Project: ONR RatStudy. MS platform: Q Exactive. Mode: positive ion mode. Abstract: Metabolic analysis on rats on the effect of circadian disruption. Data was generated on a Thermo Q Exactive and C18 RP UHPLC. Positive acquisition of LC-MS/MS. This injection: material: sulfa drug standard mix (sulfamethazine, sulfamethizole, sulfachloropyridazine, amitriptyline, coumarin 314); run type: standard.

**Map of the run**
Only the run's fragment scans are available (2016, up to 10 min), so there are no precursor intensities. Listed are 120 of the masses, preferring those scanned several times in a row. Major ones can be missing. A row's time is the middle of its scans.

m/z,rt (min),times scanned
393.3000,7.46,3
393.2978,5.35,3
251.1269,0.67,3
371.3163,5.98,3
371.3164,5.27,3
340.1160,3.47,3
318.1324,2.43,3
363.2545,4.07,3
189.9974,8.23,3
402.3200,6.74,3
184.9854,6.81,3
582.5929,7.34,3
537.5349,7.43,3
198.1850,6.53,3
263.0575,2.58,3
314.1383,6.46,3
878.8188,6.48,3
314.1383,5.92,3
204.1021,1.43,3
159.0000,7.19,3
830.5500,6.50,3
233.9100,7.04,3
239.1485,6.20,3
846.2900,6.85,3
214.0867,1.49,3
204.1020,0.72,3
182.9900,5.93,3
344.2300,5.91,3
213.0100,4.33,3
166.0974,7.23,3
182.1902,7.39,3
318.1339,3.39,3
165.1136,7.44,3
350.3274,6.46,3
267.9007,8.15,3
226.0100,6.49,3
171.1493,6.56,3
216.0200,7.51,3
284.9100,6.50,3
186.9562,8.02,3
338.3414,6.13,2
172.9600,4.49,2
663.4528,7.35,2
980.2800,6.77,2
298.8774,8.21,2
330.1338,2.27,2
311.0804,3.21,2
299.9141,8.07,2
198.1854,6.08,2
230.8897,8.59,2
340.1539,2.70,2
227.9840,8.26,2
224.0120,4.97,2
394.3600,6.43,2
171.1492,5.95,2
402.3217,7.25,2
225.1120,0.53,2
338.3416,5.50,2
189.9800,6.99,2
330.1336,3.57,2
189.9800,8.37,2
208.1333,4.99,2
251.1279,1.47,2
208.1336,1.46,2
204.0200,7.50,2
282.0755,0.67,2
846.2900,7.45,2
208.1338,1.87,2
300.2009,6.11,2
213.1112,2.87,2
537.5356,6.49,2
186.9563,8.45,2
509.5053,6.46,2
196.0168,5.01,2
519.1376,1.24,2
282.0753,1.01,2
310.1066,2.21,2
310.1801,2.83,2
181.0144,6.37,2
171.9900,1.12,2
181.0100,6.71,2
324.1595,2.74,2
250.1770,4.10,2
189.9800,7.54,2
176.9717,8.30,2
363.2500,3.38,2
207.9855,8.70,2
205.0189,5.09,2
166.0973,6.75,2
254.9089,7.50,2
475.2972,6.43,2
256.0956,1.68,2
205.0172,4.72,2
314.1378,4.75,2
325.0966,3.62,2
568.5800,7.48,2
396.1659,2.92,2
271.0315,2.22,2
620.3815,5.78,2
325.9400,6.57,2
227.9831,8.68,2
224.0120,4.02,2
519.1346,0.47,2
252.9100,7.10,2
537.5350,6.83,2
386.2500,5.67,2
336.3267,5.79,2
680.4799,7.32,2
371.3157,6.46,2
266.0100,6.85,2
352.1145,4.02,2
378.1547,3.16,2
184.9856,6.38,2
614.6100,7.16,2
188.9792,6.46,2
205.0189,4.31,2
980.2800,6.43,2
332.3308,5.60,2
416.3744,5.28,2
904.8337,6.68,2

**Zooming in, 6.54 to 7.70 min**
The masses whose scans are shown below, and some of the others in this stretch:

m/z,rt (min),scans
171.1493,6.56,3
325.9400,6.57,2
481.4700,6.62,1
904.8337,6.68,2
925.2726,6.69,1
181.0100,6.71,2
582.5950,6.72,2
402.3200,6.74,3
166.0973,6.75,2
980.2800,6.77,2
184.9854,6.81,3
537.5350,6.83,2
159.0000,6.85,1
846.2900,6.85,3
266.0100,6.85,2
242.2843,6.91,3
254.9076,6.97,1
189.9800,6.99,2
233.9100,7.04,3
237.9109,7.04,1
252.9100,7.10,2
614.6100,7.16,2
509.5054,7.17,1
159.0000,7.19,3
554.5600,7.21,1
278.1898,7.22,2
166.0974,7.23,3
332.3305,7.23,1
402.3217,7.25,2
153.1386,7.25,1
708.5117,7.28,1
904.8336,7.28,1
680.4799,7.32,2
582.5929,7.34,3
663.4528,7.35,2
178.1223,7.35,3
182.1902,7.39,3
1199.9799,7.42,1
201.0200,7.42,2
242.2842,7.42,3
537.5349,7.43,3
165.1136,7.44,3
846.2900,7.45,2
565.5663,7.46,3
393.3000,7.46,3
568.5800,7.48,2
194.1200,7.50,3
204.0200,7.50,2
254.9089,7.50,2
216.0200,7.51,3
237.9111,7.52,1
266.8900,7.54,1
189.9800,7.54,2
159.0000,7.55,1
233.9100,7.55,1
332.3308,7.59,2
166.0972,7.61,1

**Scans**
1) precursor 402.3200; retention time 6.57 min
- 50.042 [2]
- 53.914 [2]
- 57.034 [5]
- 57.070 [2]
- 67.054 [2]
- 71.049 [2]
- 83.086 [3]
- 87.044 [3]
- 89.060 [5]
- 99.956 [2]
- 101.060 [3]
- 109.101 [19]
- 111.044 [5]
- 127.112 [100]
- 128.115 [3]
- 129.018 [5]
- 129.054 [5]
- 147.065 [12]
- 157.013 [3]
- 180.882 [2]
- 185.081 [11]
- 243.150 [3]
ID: Likely formula C22H40O5 ([M+NH4]+, ion C22H44NO5+).
Annotated peaks: 57.034 C3H5O+ | 109.101 C8H13+ | 111.044 C6H7O2+ | 127.112 C8H15O+ | 129.018 C5H5O4+ | 129.054 C6H9O3+ | 147.065 C6H11O4+ | 185.081 C9H13O4+

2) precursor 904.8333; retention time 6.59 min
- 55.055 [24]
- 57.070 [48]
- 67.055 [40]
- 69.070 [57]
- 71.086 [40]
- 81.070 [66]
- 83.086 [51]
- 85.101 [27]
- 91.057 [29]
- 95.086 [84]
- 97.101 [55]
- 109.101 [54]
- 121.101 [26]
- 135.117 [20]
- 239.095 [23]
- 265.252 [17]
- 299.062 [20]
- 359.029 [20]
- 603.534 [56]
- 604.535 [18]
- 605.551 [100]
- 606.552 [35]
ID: Composition C57H110NO6+; not identified further. Likely class: Glycerolipids.
Annotated peaks: 55.055 C4H7+ | 57.070 C4H9+ | 67.055 C5H7+ | 69.070 C5H9+ | 71.086 C5H11+ | 81.070 C6H9+ | 83.086 C6H11+ | 85.101 C6H13+ | 95.086 C7H11+ | 97.101 C7H13+ | 109.101 C8H13+ | 121.101 C9H13+ | 135.117 C10H15+ | 265.252 C18H33O+ | 603.534 C39H71O4+ | 605.551 C39H73O4+

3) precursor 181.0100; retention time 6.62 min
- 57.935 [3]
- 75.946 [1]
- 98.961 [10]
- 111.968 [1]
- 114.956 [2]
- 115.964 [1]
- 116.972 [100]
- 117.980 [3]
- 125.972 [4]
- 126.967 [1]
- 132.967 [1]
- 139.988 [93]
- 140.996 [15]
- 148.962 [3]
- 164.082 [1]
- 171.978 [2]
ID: Reads as inorganic or metal-containing ion. A better scan would help confirm this.

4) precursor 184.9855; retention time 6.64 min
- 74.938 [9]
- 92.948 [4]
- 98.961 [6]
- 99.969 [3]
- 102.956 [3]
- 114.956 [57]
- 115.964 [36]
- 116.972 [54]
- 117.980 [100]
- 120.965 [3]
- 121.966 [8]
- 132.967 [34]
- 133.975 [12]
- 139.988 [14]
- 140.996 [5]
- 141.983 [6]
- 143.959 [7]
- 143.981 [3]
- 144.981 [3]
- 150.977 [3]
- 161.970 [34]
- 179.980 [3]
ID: Reads as inorganic or metal-containing ion.

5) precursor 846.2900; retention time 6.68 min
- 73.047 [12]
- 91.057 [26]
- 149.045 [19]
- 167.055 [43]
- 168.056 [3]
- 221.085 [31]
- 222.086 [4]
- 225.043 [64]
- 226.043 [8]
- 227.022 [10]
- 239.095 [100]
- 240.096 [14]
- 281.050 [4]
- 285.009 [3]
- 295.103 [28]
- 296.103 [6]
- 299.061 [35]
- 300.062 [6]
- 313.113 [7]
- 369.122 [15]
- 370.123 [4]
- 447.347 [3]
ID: Reads as siloxane background ion.

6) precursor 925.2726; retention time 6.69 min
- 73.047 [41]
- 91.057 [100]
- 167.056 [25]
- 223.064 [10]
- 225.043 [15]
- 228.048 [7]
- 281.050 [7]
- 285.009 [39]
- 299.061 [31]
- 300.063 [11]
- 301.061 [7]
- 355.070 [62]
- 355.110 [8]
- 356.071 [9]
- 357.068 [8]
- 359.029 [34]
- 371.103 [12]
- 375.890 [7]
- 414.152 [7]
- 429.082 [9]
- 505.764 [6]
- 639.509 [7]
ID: Reads as siloxane background ion.

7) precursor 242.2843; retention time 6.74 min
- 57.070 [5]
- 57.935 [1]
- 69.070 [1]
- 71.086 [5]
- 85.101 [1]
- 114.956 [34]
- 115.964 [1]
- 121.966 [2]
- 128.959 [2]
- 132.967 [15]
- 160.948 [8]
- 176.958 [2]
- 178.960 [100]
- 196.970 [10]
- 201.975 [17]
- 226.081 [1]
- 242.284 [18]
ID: Ion formula probably C16H36N+. A better scan would help confirm this. Some main peaks are unassigned, so the spectrum may be mixed.

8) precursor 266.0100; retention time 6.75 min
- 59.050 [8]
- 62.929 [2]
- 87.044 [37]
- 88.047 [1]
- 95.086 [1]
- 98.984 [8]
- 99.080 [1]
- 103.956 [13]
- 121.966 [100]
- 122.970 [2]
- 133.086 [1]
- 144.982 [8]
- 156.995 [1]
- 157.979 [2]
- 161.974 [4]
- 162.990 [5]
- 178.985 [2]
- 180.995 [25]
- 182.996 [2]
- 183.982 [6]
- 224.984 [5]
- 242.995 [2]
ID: Reads as inorganic or metal-containing ion.

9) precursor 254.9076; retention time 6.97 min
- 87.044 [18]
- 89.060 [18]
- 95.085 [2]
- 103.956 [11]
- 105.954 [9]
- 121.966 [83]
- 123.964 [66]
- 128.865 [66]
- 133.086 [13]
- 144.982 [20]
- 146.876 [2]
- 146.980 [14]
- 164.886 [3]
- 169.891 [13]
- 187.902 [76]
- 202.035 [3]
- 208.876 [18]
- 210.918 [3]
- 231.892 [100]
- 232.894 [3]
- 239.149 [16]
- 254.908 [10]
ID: Reads as inorganic or metal-containing ion.

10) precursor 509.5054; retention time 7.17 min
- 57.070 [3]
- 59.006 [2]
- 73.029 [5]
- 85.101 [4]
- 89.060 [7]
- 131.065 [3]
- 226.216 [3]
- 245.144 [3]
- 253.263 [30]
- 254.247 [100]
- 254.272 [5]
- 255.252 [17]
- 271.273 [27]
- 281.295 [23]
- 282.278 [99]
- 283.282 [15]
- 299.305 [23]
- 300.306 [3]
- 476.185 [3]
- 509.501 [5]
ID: Likely formula C32H64N2O2 ([M+H]+, ion C32H65N2O2+).
Candidates for C32H64N2O2 [M+H]+, with the chance of each: 0.50 N-[2-(tetradecanoylamino)ethyl]hexadecanamide, CCCCCCCCCCCCCCCC(=O)NCCNC(=O)CCCCCCCCCCCCC | 0.50 none of these
Annotated peaks: 73.029 C3H5O2+ | 253.263 C16H33N2+ | 254.247 C16H32NO+ | 271.273 C16H35N2O+ | 281.295 C18H37N2+ | 282.278 C18H36NO+ | 299.305 C18H39N2O+ | 509.501 C32H65N2O2+ (precursor)

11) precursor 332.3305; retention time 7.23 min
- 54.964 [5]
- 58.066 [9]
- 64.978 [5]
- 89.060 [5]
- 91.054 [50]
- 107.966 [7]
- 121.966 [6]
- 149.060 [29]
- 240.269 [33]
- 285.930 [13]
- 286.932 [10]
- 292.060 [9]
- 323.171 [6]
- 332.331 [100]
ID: Benzyl-dimethyl-tetradecylammonium, CCCCCCCCCCCCCC[N+](C)(C)Cc1ccccc1 or a close isomer (C23H42N, [M]+). Likely class: Benzene and substituted derivatives.
Annotated peaks: 58.066 C3H8N+ | 91.054 C7H7+ | 240.269 C16H34N+ loss of C7H8 | 332.331 C23H42N+ (precursor)

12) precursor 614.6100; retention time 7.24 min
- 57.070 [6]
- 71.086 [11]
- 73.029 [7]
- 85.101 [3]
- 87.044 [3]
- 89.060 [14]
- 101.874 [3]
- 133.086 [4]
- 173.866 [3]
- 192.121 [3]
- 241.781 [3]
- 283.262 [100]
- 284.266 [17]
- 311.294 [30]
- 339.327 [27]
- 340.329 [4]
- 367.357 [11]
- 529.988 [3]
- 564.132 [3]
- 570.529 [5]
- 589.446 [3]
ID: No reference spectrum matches. Ranked ion formulas (unconfirmed): C38H80NO4+, score 0.33. Low-mass fragments fit 89.060 C4H9O2+, 73.029 C3H5O2+, 71.086 C5H11+, 57.070 C4H9+.

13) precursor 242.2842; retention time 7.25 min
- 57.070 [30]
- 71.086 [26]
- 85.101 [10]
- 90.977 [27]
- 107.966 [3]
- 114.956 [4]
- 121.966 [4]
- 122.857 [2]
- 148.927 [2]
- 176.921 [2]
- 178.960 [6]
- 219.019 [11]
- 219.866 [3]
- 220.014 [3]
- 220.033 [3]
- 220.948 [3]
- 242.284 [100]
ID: Composition C16H36N+; not identified further. Likely class: Organonitrogen compounds.
Annotated peaks: 57.070 C4H9+ | 71.086 C5H11+ | 85.101 C6H13+ | 242.284 C16H36N+ (precursor)

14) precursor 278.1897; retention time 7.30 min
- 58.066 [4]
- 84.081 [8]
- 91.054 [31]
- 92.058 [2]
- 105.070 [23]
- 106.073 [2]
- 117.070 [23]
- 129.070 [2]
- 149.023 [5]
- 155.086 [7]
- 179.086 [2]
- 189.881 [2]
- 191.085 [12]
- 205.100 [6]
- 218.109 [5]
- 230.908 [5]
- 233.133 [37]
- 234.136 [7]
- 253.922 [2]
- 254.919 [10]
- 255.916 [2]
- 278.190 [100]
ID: Composition C20H24N+; not identified further. Likely class: Dibenzocycloheptenes.
Annotated peaks: 58.066 C3H8N+ | 84.081 C5H10N+ | 91.054 C7H7+ | 105.070 C8H9+ | 117.070 C9H9+ | 129.070 C10H9+ | 155.086 C12H11+ | 179.086 C14H11+ loss of C6H13N | 191.085 C15H11+ loss of C5H13N | 205.100 C16H13+ loss of C4H11N | 233.133 C18H17+ loss of C2H7N | 278.190 C20H24N+ (precursor)

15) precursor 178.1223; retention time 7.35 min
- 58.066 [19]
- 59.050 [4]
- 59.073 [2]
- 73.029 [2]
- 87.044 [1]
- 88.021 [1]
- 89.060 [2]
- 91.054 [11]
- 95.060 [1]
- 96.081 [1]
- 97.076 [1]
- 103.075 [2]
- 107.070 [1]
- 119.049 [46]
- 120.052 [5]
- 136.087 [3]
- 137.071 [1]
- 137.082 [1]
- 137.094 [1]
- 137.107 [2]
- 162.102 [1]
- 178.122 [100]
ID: Composition C11H16NO+; not identified further.
Candidates for C11H16NO [M]+, with the chance of each: 0.08 (2-formylphenyl)methyl-trimethylazanium, C[N+](C)(C)Cc1ccccc1C=O | 0.05 (3-formylphenyl)methyl-trimethylazanium, C[N+](C)(C)Cc1cccc(C=O)c1 | 0.87 none of these
Annotated peaks: 58.066 C3H8N+ | 59.050 C3H7O+ | 91.054 C7H7+ loss of C4H9NO | 119.049 C8H7O+ loss of C3H9N | 178.122 C11H16NO+ (precursor)

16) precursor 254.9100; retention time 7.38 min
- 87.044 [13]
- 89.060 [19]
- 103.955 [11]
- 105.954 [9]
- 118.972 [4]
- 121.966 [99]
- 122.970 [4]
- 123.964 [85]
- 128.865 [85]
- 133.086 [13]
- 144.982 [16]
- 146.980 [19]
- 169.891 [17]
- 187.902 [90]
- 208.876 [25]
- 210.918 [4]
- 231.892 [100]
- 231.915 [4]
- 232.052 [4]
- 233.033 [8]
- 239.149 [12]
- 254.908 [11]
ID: Reads as inorganic or metal-containing ion.

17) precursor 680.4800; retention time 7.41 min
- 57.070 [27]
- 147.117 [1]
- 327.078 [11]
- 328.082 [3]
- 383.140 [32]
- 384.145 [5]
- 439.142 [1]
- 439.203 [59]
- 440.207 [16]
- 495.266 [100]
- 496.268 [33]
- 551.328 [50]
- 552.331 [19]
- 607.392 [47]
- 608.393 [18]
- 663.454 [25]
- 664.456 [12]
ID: Likely Tris(2,4-di-tert-butylphenyl)phosphate, CC(C)(C)c1ccc(OP(=O)(Oc2ccc(C(C)(C)C)cc2C(C)(C)C)Oc2ccc(C(C)(C)C)cc2C(C)(C)C)c(C(C)(C)C)c1 (C42H63O4P, [M+NH4]+). Likely class: Organic phosphoric acids and derivatives.
Candidates for C42H63O4P [M+NH4]+, with the chance of each: 0.86 Tris(2,4-di-tert-butylphenyl)phosphate, CC(C)(C)c1ccc(OP(=O)(Oc2ccc(C(C)(C)C)cc2C(C)(C)C)Oc2ccc(C(C)(C)C)cc2C(C)(C)C)c(C(C)(C)C)c1 | 0.14 none of these
Annotated peaks: 57.070 C4H9+ (*C(C)(C)C) | 327.078 C18H16O4P+ | 383.140 C22H24O4P+ | 439.203 C26H32O4P+ | 495.266 C30H40O4P+ | 551.328 C34H48O4P+ | 607.392 C38H56O4P+ loss of C4H11N | 663.454 C42H64O4P+ loss of NH3

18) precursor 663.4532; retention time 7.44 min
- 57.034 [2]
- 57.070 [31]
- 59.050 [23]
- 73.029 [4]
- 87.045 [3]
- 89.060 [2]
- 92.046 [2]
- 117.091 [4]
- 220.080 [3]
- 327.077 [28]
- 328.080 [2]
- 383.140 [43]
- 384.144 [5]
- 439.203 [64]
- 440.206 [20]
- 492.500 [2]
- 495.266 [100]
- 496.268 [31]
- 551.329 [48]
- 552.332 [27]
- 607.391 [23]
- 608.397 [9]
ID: Elutes with scan 17, and the two masses fit one molecule, C42H63O4P, as [M+NH4]+ there and [M+H]+ here. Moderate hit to Tris(2,4-di-tert-butylphenyl)phosphate, CC(C)(C)c1ccc(OP(=O)(Oc2ccc(C(C)(C)C)cc2C(C)(C)C)Oc2ccc(C(C)(C)C)cc2C(C)(C)C)c(C(C)(C)C)c1; C42H63O4P as [M+H]+. The formula is firmer than the structure.
Annotated peaks: 327.077 C18H16O4P+ | 383.140 C22H24O4P+ | 439.203 C26H32O4P+ | 495.266 C30H40O4P+ | 551.329 C34H48O4P+ | 607.391 C38H56O4P+ loss of C4H8

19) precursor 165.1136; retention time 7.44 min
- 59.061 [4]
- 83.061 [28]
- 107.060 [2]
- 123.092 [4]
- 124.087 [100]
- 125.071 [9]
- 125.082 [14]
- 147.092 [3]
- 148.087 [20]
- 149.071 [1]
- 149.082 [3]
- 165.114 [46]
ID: Composition C8H13N4+; not identified further.
Annotated peaks: 83.061 C4H7N2+ loss of C4H6N2 | 124.087 C6H10N3+ loss of C2H3N | 125.082 C5H9N4+ loss of C3H4 | 148.087 C8H10N3+ loss of NH3 | 165.114 C8H13N4+ (precursor)

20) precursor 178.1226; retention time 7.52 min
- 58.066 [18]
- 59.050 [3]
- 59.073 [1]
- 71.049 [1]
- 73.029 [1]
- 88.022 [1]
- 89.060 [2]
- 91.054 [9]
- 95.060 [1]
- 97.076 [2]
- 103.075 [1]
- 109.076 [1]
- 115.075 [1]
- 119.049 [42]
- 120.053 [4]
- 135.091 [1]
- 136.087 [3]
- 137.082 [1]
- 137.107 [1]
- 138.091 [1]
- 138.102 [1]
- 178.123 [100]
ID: Composition C11H16NO+; not identified further.
Candidates for C11H16NO [M]+, with the chance of each: 0.18 (3-formylphenyl)methyl-trimethylazanium, C[N+](C)(C)Cc1cccc(C=O)c1 | 0.18 (2-formylphenyl)methyl-trimethylazanium, C[N+](C)(C)Cc1ccccc1C=O | 0.16 trimethyl(phenacyl)azanium, C[N+](C)(C)CC(=O)c1ccccc1 | 0.04 (4-formylphenyl)methyl-trimethylazanium, C[N+](C)(C)Cc1ccc(C=O)cc1 | 0.44 none of these
Annotated peaks: 58.066 C3H8N+ | 59.050 C3H7O+ | 91.054 C7H7+ loss of C4H9NO | 119.049 C8H7O+ loss of C3H9N | 178.123 C11H16NO+ (precursor)

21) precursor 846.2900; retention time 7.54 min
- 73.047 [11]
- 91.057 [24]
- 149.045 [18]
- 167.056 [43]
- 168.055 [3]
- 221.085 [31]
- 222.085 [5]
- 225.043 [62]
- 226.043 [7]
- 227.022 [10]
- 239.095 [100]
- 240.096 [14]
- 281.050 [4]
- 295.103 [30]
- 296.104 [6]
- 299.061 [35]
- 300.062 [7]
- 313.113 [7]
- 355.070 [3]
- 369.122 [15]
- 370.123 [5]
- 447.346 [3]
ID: Reads as siloxane background ion.

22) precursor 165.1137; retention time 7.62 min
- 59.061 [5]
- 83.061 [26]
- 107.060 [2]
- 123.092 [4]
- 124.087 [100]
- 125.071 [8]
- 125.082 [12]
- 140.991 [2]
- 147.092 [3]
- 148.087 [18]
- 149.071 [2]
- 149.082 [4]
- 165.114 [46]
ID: Composition C8H13N4+; not identified further.
Annotated peaks: 59.061 C2H7N2+ | 83.061 C4H7N2+ loss of C4H6N2 | 123.092 C7H11N2+ loss of CH2N2 | 124.087 C6H10N3+ loss of C2H3N | 125.082 C5H9N4+ loss of C3H4 | 148.087 C8H10N3+ loss of NH3 | 165.114 C8H13N4+ (precursor)

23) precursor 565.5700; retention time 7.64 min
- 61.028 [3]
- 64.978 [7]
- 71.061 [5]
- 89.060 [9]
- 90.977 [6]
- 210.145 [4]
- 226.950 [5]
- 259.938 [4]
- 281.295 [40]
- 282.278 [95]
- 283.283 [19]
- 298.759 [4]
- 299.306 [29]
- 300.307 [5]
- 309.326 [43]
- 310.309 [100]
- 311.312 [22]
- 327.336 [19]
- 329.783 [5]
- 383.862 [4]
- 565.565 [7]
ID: Likely N-[2-(hexadecanoylamino)ethyl]octadecanamide, CCCCCCCCCCCCCCCCCC(=O)NCCNC(=O)CCCCCCCCCCCCCCC or a close isomer (C36H72N2O2, [M+H]+). Likely class: Fatty Acyls.
Annotated peaks: 71.061 C3H7N2+ | 281.295 C18H37N2+ | 282.278 C18H36NO+ | 299.306 C18H39N2O+ | 309.326 C20H41N2+ | 310.309 C20H40NO+ | 327.336 C20H43N2O+ | 565.565 C36H73N2O2+ (precursor)

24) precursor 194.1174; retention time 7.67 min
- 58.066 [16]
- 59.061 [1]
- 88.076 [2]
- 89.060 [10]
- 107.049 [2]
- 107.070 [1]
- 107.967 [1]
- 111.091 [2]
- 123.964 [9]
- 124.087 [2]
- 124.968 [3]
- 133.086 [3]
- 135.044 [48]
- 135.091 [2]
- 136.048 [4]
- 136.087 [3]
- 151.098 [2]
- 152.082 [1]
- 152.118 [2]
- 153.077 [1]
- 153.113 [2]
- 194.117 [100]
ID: Composition C11H16NO2+; not identified further.
Candidates for C11H16NO2 [M]+, with the chance of each: 0.41 (4-carboxyphenyl)methyl-trimethylazanium, C[N+](C)(C)Cc1ccc(C(=O)O)cc1 | 0.59 none of these
Annotated peaks: 58.066 C3H8N+ | 88.076 C4H10NO+ | 107.049 C7H7O+ loss of C4H9NO | 135.044 C8H7O2+ loss of C3H9N | 194.117 C11H16NO2+ (precursor)

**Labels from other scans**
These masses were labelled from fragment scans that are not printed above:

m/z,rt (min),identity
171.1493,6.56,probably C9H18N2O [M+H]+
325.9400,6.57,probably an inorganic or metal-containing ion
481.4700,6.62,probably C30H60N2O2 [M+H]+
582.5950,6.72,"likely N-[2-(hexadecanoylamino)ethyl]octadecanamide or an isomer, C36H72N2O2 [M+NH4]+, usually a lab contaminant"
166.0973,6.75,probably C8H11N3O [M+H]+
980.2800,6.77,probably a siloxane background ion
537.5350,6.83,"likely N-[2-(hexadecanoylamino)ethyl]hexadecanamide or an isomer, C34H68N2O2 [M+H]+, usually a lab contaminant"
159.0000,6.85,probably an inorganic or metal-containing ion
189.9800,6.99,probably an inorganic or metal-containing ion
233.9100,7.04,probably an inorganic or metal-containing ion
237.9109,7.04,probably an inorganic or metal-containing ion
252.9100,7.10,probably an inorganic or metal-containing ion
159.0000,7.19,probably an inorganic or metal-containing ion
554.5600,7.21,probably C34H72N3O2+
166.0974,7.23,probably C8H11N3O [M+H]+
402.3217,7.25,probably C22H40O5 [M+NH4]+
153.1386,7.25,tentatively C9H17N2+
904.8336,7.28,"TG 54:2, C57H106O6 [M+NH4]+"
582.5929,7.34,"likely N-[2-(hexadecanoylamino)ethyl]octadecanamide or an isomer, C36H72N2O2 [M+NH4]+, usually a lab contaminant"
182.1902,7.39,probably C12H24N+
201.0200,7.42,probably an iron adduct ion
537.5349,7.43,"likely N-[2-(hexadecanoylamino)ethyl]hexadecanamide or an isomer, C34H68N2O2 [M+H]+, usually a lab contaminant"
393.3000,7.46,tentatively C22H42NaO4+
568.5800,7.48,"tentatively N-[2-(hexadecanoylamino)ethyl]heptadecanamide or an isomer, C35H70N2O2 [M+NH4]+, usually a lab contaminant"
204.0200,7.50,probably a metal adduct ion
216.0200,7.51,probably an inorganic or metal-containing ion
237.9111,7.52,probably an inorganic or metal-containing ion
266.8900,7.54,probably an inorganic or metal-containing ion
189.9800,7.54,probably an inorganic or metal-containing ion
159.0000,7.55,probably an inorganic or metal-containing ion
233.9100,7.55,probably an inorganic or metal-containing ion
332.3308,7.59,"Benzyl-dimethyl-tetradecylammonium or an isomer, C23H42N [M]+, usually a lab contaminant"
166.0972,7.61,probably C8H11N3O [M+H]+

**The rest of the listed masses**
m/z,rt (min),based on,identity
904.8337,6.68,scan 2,C57H110NO6+
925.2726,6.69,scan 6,probably a siloxane background ion
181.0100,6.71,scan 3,probably an inorganic or metal-containing ion
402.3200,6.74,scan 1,probably C22H40O5 [M+NH4]+
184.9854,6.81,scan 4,probably an inorganic or metal-containing ion
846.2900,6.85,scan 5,probably a siloxane background ion
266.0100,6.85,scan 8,probably an inorganic or metal-containing ion
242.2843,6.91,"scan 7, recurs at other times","tentatively C16H36N+ (the spectrum may be mixed) (perhaps background, or a peak's tail)"
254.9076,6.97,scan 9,probably an inorganic or metal-containing ion
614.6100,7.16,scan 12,unknown
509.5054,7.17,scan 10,probably C32H64N2O2 [M+H]+
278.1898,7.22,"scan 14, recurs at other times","C20H24N+ (perhaps background, or a peak's tail)"
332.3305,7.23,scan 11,"Benzyl-dimethyl-tetradecylammonium or an isomer, C23H42N [M]+, usually a lab contaminant"
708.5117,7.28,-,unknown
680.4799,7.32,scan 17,"likely Tris(2,4-di-tert-butylphenyl)phosphate, C42H63O4P [M+NH4]+, usually a lab contaminant"
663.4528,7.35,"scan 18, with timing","probably [M+H]+ of the molecule that gives 680.4799 (likely Tris(2,4-di-tert-butylphenyl)phosphate), usually a lab contaminant"
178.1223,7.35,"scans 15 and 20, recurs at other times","C11H16NO+ (perhaps background, or a peak's tail)"
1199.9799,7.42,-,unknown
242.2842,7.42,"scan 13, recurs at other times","C16H36N+ (perhaps background, or a peak's tail)"
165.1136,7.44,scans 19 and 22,C8H13N4+
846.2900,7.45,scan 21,probably a siloxane background ion
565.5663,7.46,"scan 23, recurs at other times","likely N-[2-(hexadecanoylamino)ethyl]octadecanamide or an isomer, C36H72N2O2 [M+H]+, usually a lab contaminant (perhaps background, or a peak's tail)"
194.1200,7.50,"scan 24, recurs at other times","C11H16NO2+ (perhaps background, or a peak's tail)"
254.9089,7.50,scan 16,probably an inorganic or metal-containing ion

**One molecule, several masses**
- At 7.32 min, 2 masses probably come from one molecule, likely Tris(2,4-di-tert-butylphenyl)phosphate (C42H63O4P), usually a lab contaminant: 680.4799 [M+NH4]+ and 663.4528 [M+H]+.